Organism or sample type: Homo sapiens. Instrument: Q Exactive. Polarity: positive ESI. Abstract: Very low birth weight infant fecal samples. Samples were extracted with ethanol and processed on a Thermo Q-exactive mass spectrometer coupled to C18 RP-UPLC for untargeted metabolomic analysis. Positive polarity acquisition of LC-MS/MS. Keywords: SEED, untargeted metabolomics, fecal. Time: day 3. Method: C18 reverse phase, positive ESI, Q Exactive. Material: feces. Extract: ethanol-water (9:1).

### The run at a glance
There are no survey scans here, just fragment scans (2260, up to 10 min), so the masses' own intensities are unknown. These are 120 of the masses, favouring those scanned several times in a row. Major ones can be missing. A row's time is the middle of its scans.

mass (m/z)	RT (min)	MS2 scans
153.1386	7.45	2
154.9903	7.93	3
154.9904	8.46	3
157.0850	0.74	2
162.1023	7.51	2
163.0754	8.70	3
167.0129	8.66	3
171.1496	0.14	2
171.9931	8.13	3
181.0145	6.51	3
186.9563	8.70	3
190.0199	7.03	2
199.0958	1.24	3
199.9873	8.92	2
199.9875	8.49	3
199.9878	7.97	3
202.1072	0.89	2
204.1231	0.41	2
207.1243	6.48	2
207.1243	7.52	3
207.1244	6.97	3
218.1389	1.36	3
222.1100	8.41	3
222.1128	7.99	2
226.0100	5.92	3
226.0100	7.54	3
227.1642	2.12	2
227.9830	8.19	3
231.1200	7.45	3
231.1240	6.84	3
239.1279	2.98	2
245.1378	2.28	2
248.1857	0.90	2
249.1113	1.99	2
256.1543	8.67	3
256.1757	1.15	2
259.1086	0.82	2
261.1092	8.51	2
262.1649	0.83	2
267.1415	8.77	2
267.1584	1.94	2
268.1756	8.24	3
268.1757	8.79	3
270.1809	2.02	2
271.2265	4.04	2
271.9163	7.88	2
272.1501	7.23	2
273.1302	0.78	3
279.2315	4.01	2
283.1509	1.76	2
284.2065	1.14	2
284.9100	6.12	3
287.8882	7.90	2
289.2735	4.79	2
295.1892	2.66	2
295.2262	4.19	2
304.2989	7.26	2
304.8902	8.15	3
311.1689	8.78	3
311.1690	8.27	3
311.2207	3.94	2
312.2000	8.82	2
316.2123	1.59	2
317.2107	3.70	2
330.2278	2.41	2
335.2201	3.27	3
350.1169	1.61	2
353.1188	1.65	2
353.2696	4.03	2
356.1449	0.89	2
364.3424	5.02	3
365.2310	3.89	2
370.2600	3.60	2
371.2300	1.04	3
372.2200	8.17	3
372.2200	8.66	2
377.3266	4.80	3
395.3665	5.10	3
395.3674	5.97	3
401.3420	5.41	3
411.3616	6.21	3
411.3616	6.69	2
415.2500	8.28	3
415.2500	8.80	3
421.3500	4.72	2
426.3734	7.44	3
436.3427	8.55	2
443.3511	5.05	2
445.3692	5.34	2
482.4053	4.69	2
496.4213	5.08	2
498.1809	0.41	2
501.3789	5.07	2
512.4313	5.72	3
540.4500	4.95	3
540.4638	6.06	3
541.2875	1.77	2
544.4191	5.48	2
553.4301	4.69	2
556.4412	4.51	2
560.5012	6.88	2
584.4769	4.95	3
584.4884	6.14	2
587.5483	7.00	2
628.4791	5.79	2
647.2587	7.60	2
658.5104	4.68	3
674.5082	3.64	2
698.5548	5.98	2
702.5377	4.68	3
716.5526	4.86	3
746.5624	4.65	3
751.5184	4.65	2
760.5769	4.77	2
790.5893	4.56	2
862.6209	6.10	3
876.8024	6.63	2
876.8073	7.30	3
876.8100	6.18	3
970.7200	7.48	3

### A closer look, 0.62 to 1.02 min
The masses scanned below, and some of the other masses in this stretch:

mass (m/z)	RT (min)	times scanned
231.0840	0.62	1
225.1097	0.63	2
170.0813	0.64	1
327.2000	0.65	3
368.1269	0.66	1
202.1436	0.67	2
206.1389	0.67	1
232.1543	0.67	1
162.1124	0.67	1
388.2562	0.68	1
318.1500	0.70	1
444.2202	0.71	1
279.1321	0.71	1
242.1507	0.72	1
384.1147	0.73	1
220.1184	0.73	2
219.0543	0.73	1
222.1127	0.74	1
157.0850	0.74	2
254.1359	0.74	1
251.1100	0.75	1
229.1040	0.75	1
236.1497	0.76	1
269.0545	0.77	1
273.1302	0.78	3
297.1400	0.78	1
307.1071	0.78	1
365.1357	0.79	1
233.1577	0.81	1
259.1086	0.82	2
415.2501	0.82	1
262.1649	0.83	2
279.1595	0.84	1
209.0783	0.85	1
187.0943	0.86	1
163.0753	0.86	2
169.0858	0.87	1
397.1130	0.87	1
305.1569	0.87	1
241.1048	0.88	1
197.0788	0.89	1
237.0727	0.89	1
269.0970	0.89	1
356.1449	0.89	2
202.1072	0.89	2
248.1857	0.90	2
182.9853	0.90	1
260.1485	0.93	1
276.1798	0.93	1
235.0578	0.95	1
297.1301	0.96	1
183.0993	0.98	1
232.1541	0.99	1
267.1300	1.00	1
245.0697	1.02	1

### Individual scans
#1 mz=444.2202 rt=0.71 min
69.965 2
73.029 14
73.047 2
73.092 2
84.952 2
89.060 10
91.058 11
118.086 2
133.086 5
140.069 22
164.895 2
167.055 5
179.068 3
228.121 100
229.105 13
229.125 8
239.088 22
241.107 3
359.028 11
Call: By mass alone: 89.060 C4H9O2+, 73.029 C3H5O2+. Formula: undetermined. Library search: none.

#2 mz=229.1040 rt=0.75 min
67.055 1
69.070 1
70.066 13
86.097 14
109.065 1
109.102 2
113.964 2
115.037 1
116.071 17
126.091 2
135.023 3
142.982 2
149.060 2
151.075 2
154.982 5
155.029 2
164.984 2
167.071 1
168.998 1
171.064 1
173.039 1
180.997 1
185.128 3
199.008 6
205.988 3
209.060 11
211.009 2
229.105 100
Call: By mass alone: 69.070 C5H9+, 67.055 C5H7+. Formula: undetermined. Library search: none.

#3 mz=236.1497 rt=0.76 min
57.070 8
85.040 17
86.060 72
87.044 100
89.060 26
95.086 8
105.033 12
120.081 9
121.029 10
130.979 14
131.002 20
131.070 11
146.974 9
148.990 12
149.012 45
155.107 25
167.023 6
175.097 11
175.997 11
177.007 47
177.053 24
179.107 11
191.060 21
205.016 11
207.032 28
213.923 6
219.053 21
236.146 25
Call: Ion formula probably C10H22NO5+.

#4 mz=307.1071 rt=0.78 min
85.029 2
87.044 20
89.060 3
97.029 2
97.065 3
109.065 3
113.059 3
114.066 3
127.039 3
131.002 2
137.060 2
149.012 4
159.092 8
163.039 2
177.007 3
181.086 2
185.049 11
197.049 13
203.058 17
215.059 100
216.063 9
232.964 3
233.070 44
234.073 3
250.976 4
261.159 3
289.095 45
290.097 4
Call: By mass alone: 159.092 C10H11N2+, 87.044 C4H7O2+. Formula: undetermined. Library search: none.

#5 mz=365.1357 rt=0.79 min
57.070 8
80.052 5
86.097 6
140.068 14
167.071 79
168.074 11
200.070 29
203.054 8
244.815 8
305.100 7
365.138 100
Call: Ion formula probably C20H22NaO5+. This scan alone may not settle the call.
Peaks: 57.070 C4H9+; 167.071 C9H11O3+; 365.138 C20H22NaO5+ precursor

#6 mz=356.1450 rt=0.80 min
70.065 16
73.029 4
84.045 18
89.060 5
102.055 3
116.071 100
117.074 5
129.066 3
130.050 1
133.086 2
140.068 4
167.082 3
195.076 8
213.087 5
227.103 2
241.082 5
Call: C15H22N3O7+; most likely C15H21N3O7 as [M+H]+. No structure assigned.
Peaks: 70.065 C4H8N+; 73.029 C3H5O2+; 84.045 C4H6NO+; 89.060 C4H9O2+; 116.071 C5H10NO2+; 195.076 C9H11N2O3+; 213.087 C9H13N2O4+; 241.082 C10H13N2O5+
Ranked candidates: Glu-Glu-Pro, NC(CCC(=O)O)C(=O)NC(CCC(=O)O)C(=O)N1CCCC1C(=O)O as [M+H-H2O]+ (18%); O=C(O)CCC(NC(=O)C1CCC(=O)N1)C(=O)N1CCCC1C(=O)O as [M+H]+ (in silico) (13%); none of these (69%)

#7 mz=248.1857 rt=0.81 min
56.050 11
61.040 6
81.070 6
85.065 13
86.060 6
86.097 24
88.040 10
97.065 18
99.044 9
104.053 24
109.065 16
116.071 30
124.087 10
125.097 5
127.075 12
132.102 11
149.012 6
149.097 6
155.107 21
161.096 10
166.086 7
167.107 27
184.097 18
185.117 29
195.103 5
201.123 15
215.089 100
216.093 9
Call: Ion formula probably C12H26NO4+.
Peaks: 81.070 C6H9+; 85.065 C5H9O+; 97.065 C6H9O+; 99.044 C5H7O2+; 109.065 C7H9O+; 125.097 C8H13O+; 127.075 C7H11O2+; 149.097 C10H13O+; 155.107 C9H15O2+; 167.107 C10H15O2+; 185.117 C10H17O3+

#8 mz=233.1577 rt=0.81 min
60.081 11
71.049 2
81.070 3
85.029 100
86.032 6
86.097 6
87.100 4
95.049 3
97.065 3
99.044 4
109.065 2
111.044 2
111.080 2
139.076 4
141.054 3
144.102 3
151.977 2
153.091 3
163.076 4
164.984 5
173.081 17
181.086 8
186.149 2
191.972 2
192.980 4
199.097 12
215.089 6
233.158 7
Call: Ion formula C11H22NO4+; adduct and structure open. What was isolated is the M+1 isotope of that ion.

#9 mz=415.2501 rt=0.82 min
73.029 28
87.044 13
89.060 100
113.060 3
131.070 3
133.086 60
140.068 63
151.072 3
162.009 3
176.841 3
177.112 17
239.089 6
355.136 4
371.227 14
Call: By mass alone: 89.060 C4H9O2+, 87.044 C4H7O2+, 73.029 C3H5O2+. Possible markers: 89.060 (polyethylene glycol unit). Formula: undetermined. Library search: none.

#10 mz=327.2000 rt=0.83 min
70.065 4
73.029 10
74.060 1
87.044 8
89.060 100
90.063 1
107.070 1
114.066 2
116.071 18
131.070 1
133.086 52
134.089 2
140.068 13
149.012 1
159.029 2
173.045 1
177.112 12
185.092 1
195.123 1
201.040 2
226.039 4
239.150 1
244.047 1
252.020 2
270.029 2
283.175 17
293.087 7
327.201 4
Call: Likely heptaethylene glycol, OCCOCCOCCOCCOCCOCCOCCO (C14H30O8, [M+H]+). Likely class: Organooxygen compounds.
Peaks: 73.029 C3H5O2+; 87.044 C4H7O2+; 89.060 C4H9O2+; 133.086 C6H13O3+; 177.112 C8H17O4+; 283.175 C12H27O7+; 327.201 C14H31O8+ precursor
Ranked candidates for C14H30O8 [M+H]+: heptaethylene glycol, OCCOCCOCCOCCOCCOCCOCCO (80%); none of these (20%)

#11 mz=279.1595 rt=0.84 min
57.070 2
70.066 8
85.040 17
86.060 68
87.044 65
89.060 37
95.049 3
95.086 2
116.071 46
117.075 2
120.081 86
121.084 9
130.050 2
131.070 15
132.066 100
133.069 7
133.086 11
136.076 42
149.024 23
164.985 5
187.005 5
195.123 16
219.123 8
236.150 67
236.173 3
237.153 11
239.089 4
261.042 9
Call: By mass alone: 120.081 C8H10N+, 116.071 C5H10NO2+, 89.060 C4H9O2+, 87.044 C4H7O2+, 86.060 C4H8NO+, 85.040 C3H5N2O+, 70.066 C4H8N+. Possible markers: 120.081 (phenylalanine immonium), 89.060 (polyethylene glycol unit). Formula: undetermined. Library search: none.

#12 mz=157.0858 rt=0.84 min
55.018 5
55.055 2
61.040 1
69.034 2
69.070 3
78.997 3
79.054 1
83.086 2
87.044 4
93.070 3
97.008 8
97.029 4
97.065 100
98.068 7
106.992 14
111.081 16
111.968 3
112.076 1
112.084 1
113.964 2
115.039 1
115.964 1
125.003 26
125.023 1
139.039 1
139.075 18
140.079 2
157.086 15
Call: C8H13O3+; most likely C8H12O3 as [M+H]+. No structure assigned.
Peaks: 55.018 C3H3O+; 97.065 C6H9O+; 111.081 C7H11O+; 139.075 C8H11O2+; 157.086 C8H13O3+ precursor
Ranked candidates for C8H12O3 [M+H]+: 6-(2-oxopropyl)oxan-2-one, CC(=O)CC1CCCC(=O)O1 (14%); 5-butanoyloxolan-2-one, CCCC(=O)C1CCC(=O)O1 (8%); 3-(3-oxobutyl)oxolan-2-one, CC(=O)CCC1CCOC1=O (4%); none of these (74%)

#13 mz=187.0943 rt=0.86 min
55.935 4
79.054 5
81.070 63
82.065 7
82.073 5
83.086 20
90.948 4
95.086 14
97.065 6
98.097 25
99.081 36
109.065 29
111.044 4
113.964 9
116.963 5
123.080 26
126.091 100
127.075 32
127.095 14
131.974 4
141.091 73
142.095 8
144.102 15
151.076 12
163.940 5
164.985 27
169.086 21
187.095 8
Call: By mass alone: 82.065 C5H8N+. Formula: undetermined. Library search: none.

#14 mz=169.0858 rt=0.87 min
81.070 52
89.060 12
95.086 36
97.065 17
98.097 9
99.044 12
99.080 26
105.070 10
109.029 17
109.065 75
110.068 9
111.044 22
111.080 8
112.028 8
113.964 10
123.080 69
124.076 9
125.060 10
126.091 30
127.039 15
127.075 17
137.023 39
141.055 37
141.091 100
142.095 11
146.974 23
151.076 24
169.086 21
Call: C9H13O3+; most likely C9H12O3 as [M+H]+. No structure assigned.
Peaks: 81.070 C6H9+; 89.060 C4H9O2+; 95.086 C7H11+; 97.065 C6H9O+; 99.044 C5H7O2+; 99.080 C6H11O+; 105.070 C8H9+; 109.029 C6H5O2+; 109.065 C7H9O+; 111.044 C6H7O2+; 111.080 C7H11O+; 123.080 C8H11O+; 125.060 C7H9O2+; 127.039 C6H7O3+; 127.075 C7H11O2+; 141.055 C7H9O3+; 141.091 C8H13O2+; 151.076 C9H11O2+; 169.086 C9H13O3+ precursor
Ranked candidates for C9H12O3 [M+H]+: 8-oxaspiro[4.5]decane-7,9-dione, O=C1CC2(CCCC2)CC(=O)O1 (24%); Epoxyoxophorone, CC1(C)CC(=O)C2OC2(C)C1=O (8%); 3-but-1-enyl-3-methyloxolane-2,5-dione, CCC=CC1(C)CC(=O)OC1=O (3%); none of these (65%)

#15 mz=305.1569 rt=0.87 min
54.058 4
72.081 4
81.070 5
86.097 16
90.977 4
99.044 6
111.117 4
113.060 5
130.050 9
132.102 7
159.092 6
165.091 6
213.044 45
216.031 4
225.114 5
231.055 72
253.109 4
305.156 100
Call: By mass alone: 130.050 C5H8NO3+, 113.060 C6H9O2+, 111.117 C8H15+, 99.044 C5H7O2+, 86.097 C5H12N+, 81.070 C6H9+, 72.081 C4H10N+. Possible markers: 86.097 (leucine or isoleucine immonium). Formula: undetermined. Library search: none.

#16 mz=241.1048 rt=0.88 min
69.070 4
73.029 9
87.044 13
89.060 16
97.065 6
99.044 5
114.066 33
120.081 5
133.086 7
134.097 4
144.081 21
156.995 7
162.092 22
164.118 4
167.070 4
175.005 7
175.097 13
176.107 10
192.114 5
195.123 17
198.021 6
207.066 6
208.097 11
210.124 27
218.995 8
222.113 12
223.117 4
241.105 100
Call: By mass alone: 144.081 C10H10N+, 134.097 C9H12N+, 120.081 C8H10N+, 89.060 C4H9O2+, 87.044 C4H7O2+, 73.029 C3H5O2+, 69.070 C5H9+. Possible markers: 120.081 (phenylalanine immonium), 89.060 (polyethylene glycol unit). Formula: undetermined. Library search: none.

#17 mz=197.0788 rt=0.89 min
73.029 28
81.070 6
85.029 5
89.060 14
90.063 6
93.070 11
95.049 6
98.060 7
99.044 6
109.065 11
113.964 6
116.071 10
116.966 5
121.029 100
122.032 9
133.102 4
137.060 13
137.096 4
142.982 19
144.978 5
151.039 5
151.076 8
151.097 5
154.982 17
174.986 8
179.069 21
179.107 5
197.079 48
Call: Ion formula probably C8H14NaO4+. This scan alone may not settle the call.

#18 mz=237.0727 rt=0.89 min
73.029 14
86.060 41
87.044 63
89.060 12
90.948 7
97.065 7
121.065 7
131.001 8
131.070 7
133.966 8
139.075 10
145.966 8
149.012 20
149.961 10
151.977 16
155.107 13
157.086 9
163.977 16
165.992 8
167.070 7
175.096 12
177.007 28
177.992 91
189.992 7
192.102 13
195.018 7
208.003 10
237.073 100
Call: Ion formula probably C10H14NaO5+. This scan alone may not settle the call. Some main peaks are unassigned, so the spectrum may be mixed.

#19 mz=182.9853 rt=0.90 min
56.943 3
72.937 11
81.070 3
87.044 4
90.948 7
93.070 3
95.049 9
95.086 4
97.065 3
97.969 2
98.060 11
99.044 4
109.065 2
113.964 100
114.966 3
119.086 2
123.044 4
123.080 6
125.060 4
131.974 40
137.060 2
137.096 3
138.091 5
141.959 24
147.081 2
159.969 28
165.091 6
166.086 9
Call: Likely iron adduct ion: FeC5H7N2O2+. This scan alone may not settle the call.

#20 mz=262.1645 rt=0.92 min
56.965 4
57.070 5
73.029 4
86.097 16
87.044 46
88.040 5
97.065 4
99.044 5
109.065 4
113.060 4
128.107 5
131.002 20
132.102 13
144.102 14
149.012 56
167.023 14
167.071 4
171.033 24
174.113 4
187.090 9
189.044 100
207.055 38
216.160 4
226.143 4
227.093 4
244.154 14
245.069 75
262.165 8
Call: Ion formula C12H24NO5+; adduct and structure open. This scan alone may not settle the call. Some main peaks are unassigned, so the spectrum may be mixed.

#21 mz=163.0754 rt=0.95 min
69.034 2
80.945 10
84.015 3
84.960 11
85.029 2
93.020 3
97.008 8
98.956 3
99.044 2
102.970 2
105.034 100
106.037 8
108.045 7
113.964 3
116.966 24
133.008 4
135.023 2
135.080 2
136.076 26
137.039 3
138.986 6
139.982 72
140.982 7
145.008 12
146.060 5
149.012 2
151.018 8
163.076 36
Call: Ion formula C10H11O2+; adduct and structure open. Some main peaks are unassigned, so the spectrum may be mixed.

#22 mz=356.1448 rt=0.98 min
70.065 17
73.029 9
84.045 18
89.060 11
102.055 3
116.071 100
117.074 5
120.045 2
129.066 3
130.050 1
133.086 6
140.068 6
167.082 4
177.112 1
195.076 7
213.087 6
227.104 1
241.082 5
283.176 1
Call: C15H22N3O7+; most likely C15H21N3O7 as [M+H]+. No structure assigned.
Peaks: 70.065 C4H8N+; 73.029 C3H5O2+; 84.045 C4H6NO+; 89.060 C4H9O2+; 116.071 C5H10NO2+; 133.086 C6H13O3+; 195.076 C9H11N2O3+; 213.087 C9H13N2O4+; 241.082 C10H13N2O5+
Ranked candidates: Glu-Glu-Pro, NC(CCC(=O)O)C(=O)NC(CCC(=O)O)C(=O)N1CCCC1C(=O)O as [M+H-H2O]+ (18%); O=C(O)CCC(NC(=O)C1CCC(=O)N1)C(=O)N1CCCC1C(=O)O as [M+H]+ (in silico) (13%); none of these (69%)

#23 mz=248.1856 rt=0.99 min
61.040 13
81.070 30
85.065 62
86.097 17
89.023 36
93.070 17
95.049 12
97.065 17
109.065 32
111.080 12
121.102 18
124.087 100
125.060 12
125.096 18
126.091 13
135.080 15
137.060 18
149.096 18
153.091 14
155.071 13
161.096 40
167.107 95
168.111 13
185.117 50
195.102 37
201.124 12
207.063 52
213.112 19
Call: C12H26NO4+; most likely C12H22O4 as [M+NH4]+. No structure assigned.
Peaks: 81.070 C6H9+; 85.065 C5H9O+; 89.023 C3H5O3+; 93.070 C7H9+; 95.049 C6H7O+; 97.065 C6H9O+; 109.065 C7H9O+; 111.080 C7H11O+; 121.102 C9H13+; 125.060 C7H9O2+; 125.096 C8H13O+; 135.080 C9H11O+; 149.096 C10H13O+; 153.091 C9H13O2+; 167.107 C10H15O2+; 185.117 C10H17O3+

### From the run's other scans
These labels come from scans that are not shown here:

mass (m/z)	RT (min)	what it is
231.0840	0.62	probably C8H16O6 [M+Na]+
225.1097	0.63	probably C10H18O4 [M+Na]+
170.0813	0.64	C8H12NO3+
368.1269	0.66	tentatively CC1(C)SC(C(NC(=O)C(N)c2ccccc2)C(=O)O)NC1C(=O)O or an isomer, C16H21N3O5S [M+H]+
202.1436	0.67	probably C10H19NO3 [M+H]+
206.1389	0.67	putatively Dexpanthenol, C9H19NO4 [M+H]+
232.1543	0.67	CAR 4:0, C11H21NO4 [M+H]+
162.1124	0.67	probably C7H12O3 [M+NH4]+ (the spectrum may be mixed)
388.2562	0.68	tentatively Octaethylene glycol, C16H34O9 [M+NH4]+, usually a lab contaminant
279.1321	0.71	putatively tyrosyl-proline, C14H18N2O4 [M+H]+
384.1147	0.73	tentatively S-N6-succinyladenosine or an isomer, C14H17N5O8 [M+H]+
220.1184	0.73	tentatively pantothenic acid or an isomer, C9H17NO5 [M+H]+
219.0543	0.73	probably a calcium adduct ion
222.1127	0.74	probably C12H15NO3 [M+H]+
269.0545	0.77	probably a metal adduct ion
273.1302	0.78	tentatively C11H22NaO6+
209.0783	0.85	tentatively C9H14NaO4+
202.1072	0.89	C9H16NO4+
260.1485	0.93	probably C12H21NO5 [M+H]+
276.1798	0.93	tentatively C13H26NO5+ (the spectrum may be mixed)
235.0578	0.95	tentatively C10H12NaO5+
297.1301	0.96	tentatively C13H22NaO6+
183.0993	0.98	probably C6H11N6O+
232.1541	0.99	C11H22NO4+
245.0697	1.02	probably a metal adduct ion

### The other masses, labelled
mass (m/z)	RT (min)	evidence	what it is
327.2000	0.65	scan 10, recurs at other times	likely heptaethylene glycol, C14H30O8 [M+H]+, usually a lab contaminant (perhaps background, or a peak's tail)
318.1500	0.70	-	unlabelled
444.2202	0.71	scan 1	unlabelled
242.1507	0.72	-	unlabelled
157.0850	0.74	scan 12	probably C8H12O3 [M+H]+
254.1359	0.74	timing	probably [M+Na]+ of the molecule that gives 232.1543 (CAR 4:0)
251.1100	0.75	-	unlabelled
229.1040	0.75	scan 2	unlabelled
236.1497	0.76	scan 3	tentatively C10H22NO5+
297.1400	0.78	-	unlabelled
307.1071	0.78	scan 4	unlabelled
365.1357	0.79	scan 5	tentatively C20H22NaO5+
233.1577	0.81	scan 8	perhaps an isotope peak of C11H22NO4+
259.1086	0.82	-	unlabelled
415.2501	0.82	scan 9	unlabelled
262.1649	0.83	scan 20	probably C12H24NO5+ (the spectrum may be mixed)
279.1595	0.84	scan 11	unlabelled
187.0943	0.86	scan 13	unlabelled
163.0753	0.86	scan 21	probably C10H11O2+ (the spectrum may be mixed)
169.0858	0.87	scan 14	probably C9H12O3 [M+H]+
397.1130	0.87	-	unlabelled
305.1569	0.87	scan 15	unlabelled
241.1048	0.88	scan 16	unlabelled
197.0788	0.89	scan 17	tentatively C8H14NaO4+
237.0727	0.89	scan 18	tentatively C10H14NaO5+ (the spectrum may be mixed)
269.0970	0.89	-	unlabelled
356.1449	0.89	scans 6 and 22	probably C15H21N3O7 [M+H]+
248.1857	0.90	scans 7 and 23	probably C12H22O4 [M+NH4]+
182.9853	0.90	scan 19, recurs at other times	probably an iron adduct ion (perhaps background, or a peak's tail)
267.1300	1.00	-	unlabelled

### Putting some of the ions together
- At 0.67 min, 2 masses probably come from one molecule, CAR 4:0 (C11H21NO4): 232.1543 [M+H]+ and 254.1359 [M+Na]+.